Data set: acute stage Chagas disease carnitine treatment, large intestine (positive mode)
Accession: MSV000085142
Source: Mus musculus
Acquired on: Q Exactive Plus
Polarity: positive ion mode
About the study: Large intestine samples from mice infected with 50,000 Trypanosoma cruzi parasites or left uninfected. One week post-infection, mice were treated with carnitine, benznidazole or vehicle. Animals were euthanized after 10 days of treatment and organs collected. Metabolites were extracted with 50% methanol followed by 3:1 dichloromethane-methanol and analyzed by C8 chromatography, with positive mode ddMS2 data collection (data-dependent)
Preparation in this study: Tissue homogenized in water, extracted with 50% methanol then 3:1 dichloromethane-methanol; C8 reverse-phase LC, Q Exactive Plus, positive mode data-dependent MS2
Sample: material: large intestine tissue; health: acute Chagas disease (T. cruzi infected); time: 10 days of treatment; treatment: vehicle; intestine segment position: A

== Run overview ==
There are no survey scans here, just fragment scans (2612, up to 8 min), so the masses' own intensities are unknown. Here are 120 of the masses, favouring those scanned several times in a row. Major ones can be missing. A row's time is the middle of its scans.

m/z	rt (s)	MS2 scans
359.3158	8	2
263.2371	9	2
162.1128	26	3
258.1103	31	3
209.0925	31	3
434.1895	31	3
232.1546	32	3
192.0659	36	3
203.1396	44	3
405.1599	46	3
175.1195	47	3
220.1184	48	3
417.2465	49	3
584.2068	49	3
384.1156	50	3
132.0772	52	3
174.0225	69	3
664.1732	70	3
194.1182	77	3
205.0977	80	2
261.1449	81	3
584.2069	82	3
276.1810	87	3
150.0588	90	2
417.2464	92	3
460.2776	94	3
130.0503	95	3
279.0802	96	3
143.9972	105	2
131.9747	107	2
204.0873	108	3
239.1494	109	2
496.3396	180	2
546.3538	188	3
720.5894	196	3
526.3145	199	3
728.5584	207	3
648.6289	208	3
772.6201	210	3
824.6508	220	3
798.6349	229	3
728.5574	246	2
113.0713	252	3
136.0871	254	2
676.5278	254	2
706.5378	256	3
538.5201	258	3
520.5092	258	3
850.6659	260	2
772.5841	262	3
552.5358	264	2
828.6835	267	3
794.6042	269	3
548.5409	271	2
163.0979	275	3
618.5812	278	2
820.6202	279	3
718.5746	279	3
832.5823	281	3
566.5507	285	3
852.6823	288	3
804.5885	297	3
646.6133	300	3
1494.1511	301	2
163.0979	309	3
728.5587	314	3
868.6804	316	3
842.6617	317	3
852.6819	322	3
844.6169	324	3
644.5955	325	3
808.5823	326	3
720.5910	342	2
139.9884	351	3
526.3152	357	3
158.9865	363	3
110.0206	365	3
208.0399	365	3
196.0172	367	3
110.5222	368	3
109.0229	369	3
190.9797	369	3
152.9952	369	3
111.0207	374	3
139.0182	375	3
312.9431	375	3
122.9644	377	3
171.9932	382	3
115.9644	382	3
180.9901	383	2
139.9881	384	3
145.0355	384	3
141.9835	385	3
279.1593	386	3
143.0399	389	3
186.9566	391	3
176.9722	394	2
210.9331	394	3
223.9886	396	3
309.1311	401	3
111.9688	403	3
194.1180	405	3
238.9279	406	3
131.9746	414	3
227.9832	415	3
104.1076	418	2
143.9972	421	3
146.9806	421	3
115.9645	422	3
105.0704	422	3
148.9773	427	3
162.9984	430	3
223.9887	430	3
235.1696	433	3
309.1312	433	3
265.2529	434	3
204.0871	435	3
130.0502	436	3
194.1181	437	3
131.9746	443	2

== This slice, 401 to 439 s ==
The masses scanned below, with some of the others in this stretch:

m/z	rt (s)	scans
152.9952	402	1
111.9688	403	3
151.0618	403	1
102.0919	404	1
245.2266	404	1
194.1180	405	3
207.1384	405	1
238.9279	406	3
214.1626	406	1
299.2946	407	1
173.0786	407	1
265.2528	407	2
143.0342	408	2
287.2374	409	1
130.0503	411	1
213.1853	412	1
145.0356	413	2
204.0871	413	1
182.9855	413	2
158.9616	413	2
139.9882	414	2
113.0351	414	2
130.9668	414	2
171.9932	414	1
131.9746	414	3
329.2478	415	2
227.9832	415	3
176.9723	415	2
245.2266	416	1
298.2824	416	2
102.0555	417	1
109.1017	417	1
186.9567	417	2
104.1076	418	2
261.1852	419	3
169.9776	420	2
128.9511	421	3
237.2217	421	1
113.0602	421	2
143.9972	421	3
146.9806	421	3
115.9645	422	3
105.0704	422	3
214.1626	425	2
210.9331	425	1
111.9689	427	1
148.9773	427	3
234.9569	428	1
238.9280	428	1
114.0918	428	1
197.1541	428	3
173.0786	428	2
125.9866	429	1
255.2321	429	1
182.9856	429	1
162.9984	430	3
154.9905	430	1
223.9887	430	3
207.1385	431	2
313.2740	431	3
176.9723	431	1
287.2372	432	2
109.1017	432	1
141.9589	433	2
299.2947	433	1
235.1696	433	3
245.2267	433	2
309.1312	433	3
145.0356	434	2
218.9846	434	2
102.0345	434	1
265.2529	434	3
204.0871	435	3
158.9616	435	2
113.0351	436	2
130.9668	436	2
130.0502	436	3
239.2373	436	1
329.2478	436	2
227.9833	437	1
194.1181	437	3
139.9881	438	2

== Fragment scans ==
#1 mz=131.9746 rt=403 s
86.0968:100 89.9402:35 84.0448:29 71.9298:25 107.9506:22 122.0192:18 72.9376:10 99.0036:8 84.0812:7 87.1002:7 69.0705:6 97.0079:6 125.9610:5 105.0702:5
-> Formula: undetermined. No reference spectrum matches.

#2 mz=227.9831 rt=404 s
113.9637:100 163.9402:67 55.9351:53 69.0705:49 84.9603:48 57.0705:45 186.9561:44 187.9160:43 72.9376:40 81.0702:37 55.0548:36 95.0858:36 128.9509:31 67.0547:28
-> Likely iron adduct ion: FeC7H7N3ONa+.

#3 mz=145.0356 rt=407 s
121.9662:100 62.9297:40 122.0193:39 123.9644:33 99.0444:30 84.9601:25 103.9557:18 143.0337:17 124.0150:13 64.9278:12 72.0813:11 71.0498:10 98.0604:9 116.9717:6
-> Fragments with one fitting formula: 99.0444 C5H7O2+, 71.0498 C4H7O+. Formula: undetermined. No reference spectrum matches.

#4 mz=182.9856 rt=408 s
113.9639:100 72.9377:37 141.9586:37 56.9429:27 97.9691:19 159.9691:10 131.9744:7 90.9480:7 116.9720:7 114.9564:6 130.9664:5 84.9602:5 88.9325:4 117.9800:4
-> Reads as inorganic or metal-containing ion.

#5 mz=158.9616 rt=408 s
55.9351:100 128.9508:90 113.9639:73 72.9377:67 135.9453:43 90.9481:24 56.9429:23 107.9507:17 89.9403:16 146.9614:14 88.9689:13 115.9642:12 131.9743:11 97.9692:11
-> Reads as salt cluster ion.

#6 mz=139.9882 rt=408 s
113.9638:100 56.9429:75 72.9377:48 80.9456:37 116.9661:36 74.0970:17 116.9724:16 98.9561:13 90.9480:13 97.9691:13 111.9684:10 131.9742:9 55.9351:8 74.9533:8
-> Reads as inorganic or metal-containing ion.

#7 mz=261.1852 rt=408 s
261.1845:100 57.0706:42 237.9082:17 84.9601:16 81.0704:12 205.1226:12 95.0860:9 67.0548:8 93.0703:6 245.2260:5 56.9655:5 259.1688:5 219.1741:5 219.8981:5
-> Tentative composition C17H25O2+.
Assigned peaks:
  57.0706 C4H9+
  67.0548 C5H7+
  81.0704 C6H9+
  93.0703 C7H9+
  95.0860 C7H11+
  205.1226 C13H17O2+
  219.1741 C15H23O+
  261.1845 C17H25O2+ (precursor)
Possible structures for C17H24O2 [M+H]+ (probability):
  CC(=O)OCC=C(C)C#CC1=C(C)CCCC1(C)C, p=7%
  CC(C)C12CCC(C)(O1)C(Oc1ccccc1)C2C, p=3%
  something else, p=90%

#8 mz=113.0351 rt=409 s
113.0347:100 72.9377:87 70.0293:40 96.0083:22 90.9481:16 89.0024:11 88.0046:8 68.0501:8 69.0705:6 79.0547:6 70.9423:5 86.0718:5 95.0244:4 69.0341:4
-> Composition C4H5N2O2+; not identified further. This scan alone may not settle the call.

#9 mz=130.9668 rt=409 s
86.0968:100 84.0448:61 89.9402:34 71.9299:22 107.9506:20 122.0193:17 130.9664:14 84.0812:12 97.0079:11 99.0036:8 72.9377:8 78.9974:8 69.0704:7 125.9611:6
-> Likely iron adduct ion: FeC2H5NO2+. This scan alone may not settle the call.

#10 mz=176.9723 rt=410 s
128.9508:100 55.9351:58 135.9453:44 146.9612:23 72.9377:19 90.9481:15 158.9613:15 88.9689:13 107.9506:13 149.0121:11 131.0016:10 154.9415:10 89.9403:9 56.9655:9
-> Reads as inorganic or metal-containing ion.

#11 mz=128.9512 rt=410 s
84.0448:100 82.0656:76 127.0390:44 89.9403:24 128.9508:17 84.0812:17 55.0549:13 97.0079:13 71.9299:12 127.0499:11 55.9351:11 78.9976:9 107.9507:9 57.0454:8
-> Formula: undetermined. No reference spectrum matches.

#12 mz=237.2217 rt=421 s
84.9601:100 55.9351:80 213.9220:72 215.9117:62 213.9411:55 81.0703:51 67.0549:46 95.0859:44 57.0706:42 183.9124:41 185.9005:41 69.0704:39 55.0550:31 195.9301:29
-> Likely formula C16H28O ([M+H]+, ion C16H29O+). Much of the strong signal is not assigned to this ion.

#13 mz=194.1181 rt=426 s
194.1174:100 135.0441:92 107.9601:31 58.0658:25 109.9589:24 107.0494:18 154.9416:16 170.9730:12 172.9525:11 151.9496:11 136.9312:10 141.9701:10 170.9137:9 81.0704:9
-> Likely formula C11H15NO2 ([M+H]+, ion C11H16NO2+).
Assigned peaks:
  58.0658 C3H8N+
  81.0704 C6H9+
  107.0494 C7H7O+
  135.0441 C8H7O2+
  194.1174 C11H16NO2+ (precursor)

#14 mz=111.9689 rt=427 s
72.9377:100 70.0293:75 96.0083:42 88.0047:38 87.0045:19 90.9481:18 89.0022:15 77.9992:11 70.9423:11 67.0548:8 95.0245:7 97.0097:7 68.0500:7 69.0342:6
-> Formula: undetermined. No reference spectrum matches.

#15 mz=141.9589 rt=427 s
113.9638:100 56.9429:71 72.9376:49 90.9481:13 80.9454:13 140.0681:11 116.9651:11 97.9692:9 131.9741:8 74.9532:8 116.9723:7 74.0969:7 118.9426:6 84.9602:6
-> Likely iron adduct ion: FeC3H4NO2+.

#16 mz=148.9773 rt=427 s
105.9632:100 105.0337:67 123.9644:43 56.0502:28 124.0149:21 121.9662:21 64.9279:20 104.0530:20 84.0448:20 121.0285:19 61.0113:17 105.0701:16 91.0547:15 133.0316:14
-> Reads as inorganic or metal-containing ion. This scan alone may not settle the call.

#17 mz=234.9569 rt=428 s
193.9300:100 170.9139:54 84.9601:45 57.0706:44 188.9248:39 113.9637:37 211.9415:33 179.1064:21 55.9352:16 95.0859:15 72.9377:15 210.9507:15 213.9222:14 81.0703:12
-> Reads as inorganic or metal-containing ion. This scan alone may not settle the call.

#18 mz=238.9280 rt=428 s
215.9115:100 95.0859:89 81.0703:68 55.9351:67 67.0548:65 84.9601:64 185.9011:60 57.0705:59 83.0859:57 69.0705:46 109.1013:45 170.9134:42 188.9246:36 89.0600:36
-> Reads as inorganic or metal-containing ion. This scan alone may not settle the call.

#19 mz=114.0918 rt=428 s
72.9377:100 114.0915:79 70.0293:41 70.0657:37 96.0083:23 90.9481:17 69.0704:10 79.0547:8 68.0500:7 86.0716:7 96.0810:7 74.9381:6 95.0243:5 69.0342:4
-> Likely formula C6H11NO ([M+H]+, ion C6H12NO+).

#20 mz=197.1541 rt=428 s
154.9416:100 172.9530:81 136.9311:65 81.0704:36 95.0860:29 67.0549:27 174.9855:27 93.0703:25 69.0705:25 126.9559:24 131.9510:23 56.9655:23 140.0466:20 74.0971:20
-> Tentative composition C12H21O2+. Much of the strong signal is not assigned to this ion.

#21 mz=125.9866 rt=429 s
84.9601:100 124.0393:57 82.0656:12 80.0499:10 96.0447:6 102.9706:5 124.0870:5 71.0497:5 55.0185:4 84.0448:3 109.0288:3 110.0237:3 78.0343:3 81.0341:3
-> Formula: undetermined. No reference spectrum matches.

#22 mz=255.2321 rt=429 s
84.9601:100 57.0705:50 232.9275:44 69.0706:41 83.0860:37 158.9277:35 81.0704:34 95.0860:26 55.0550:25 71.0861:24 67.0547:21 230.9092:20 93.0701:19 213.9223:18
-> Composition C16H31O2+; not identified further.
Assigned peaks:
  55.0550 C4H7+
  57.0705 C4H9+
  67.0547 C5H7+
  69.0706 C5H9+
  71.0861 C5H11+
  81.0704 C6H9+
  83.0860 C6H11+
  93.0701 C7H9+
  95.0860 C7H11+

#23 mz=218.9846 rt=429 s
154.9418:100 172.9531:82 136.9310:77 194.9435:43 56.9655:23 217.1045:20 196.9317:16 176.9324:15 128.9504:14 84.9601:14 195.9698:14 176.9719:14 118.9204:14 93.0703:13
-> Reads as inorganic or metal-containing ion.

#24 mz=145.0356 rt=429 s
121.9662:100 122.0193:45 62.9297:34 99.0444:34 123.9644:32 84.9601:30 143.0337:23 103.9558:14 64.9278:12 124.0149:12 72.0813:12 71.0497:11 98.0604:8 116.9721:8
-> Fragments with one fitting formula: 99.0444 C5H7O2+, 71.0497 C4H7O+. Formula: undetermined. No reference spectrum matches.

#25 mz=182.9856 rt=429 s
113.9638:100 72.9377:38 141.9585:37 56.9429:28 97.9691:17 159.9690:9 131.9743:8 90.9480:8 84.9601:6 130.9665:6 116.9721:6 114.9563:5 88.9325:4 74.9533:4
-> Reads as inorganic or metal-containing ion.

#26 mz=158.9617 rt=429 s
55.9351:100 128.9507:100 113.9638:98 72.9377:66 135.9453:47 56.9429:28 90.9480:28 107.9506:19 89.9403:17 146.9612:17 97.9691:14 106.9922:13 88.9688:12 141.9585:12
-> Reads as salt cluster ion.

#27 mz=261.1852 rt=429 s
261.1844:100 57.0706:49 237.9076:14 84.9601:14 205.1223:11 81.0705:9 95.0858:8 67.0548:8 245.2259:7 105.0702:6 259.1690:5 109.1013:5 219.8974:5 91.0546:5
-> Tentative composition C17H25O2+.
Assigned peaks:
  57.0706 C4H9+
  67.0548 C5H7+
  81.0705 C6H9+
  91.0546 C7H7+
  95.0858 C7H11+
  105.0702 C8H9+
  109.1013 C8H13+
  205.1223 C13H17O2+
  261.1844 C17H25O2+ (precursor)
Possible structures for C17H24O2 [M+H]+ (probability):
  CC#CC1(O)C=C(C(C)(C)C)C(=O)C(C(C)(C)C)=C1, p=5%
  2-ethyl-2-methyl-3-(3-methyl-5-phenoxypent-3-enyl)oxirane, CCC1(C)OC1CCC(C)=CCOc1ccccc1, p=5%
  something else, p=90%

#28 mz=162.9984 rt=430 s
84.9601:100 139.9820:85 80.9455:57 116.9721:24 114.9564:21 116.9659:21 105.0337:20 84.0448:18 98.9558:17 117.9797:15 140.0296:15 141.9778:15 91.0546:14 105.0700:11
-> Reads as inorganic or metal-containing ion.

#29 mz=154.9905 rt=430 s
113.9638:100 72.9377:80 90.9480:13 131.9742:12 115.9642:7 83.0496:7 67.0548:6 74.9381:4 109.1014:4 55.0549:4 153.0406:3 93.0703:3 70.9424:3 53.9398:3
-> Likely iron adduct ion: FeC4H7N2O+.

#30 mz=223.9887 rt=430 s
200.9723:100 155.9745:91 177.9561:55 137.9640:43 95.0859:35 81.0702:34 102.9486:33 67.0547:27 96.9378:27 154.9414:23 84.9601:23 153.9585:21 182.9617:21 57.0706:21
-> Reads as inorganic or metal-containing ion. This scan alone may not settle the call.

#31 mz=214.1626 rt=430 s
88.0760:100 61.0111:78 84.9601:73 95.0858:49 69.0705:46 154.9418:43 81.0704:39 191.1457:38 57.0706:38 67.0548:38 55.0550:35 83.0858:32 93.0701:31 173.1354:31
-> Tentative composition C12H24NS+. This scan alone may not settle the call.
Assigned peaks:
  55.0550 C4H7+
  57.0706 C4H9+
  61.0111 C2H5S+
  67.0548 C5H7+
  69.0705 C5H9+
  81.0704 C6H9+
  83.0858 C6H11+
  93.0701 C7H9+
  95.0858 C7H11+
  173.1354 C10H21S+

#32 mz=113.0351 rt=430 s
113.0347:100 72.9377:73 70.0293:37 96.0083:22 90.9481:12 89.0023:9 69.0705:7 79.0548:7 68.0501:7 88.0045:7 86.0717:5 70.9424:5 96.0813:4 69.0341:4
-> Composition C4H5N2O2+; not identified further. This scan alone may not settle the call.

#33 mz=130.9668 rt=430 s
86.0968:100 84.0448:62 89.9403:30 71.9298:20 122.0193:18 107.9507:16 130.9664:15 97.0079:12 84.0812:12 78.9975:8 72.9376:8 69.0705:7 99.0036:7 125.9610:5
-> Likely iron adduct ion: FeC2H5NO2+. This scan alone may not settle the call.

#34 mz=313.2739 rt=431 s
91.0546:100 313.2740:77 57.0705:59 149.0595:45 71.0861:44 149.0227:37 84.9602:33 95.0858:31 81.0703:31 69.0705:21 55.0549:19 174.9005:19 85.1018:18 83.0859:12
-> Tentatively the lipid MG 16:0 (C19H38O4, [M+H-H2O]+).
Assigned peaks:
  55.0549 C4H7+
  57.0705 C4H9+
  69.0705 C5H9+
  71.0861 C5H11+
  81.0703 C6H9+
  83.0859 C6H11+
  85.1018 C6H13+
  91.0546 C7H7+
  95.0858 C7H11+
  313.2740 C19H37O3+ (precursor)

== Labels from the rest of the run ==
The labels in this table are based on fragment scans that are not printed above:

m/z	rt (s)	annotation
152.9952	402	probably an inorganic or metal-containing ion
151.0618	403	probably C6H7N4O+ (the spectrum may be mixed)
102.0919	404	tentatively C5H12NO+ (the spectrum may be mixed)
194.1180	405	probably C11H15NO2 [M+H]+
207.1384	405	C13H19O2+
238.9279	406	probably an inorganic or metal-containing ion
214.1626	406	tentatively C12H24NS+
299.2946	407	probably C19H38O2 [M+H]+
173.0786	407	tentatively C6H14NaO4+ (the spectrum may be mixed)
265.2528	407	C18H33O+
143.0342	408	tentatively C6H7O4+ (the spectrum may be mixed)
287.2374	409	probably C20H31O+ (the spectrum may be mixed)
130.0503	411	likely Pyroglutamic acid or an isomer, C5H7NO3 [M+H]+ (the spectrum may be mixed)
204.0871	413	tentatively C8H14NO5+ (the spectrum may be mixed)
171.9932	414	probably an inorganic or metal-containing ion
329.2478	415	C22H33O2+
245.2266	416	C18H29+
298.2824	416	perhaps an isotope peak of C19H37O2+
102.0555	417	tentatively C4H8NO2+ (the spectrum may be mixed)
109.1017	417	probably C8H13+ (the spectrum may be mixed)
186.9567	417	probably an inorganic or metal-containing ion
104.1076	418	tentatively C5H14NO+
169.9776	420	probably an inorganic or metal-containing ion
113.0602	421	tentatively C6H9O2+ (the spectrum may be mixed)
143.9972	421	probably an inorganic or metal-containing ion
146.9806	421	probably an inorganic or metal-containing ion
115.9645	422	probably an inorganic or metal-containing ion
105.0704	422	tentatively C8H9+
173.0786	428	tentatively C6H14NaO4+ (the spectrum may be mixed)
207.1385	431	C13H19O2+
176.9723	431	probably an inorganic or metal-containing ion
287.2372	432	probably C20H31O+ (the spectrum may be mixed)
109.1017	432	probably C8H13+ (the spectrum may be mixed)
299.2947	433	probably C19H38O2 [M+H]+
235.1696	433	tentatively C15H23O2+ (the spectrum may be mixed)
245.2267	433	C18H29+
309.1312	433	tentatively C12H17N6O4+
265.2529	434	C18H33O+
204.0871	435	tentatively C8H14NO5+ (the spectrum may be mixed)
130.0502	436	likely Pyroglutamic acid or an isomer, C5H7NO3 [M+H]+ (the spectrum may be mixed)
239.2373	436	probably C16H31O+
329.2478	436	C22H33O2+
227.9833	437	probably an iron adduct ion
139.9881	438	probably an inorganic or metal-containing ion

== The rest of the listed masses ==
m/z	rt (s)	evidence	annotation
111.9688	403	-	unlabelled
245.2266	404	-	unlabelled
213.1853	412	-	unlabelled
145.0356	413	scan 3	unlabelled
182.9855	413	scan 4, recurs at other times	probably an inorganic or metal-containing ion (perhaps background, or a peak's tail)
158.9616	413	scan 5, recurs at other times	probably a salt cluster ion (perhaps background, or a peak's tail)
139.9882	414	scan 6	probably an inorganic or metal-containing ion
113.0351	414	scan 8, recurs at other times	probably C4H5N2O2+ (perhaps background, or a peak's tail)
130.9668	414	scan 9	probably an iron adduct ion
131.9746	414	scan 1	unlabelled
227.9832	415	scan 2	probably an iron adduct ion
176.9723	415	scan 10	probably an inorganic or metal-containing ion
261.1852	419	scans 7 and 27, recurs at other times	tentatively C17H25O2+ (perhaps background, or a peak's tail)
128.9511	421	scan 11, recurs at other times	unlabelled (perhaps background, or a peak's tail)
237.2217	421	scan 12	probably C16H28O [M+H]+ (the spectrum may be mixed)
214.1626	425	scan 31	tentatively C12H24NS+
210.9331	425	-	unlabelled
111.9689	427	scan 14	unlabelled
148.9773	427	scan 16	probably an inorganic or metal-containing ion
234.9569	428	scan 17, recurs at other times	probably an inorganic or metal-containing ion (perhaps background, or a peak's tail)
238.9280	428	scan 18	probably an inorganic or metal-containing ion
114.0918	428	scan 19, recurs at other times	probably C6H11NO [M+H]+ (perhaps background, or a peak's tail)
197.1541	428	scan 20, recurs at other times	tentatively C12H21O2+ (the spectrum may be mixed) (perhaps background, or a peak's tail)
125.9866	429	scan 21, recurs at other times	unlabelled (perhaps background, or a peak's tail)
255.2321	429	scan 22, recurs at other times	C16H31O2+ (perhaps background, or a peak's tail)
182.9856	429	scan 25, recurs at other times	probably an inorganic or metal-containing ion (perhaps background, or a peak's tail)
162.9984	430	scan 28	probably an inorganic or metal-containing ion
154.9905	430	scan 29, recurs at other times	probably an iron adduct ion (perhaps background, or a peak's tail)
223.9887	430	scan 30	probably an inorganic or metal-containing ion
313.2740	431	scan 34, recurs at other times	tentatively MG 16:0, C19H38O4 [M+H-H2O]+ (perhaps background, or a peak's tail)
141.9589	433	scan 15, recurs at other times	probably an iron adduct ion (perhaps background, or a peak's tail)
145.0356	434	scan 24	unlabelled
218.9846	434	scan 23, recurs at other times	probably an inorganic or metal-containing ion (perhaps background, or a peak's tail)
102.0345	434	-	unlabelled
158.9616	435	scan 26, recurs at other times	probably a salt cluster ion (perhaps background, or a peak's tail)
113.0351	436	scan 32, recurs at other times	probably C4H5N2O2+ (perhaps background, or a peak's tail)
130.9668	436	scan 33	probably an iron adduct ion
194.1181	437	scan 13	probably C11H15NO2 [M+H]+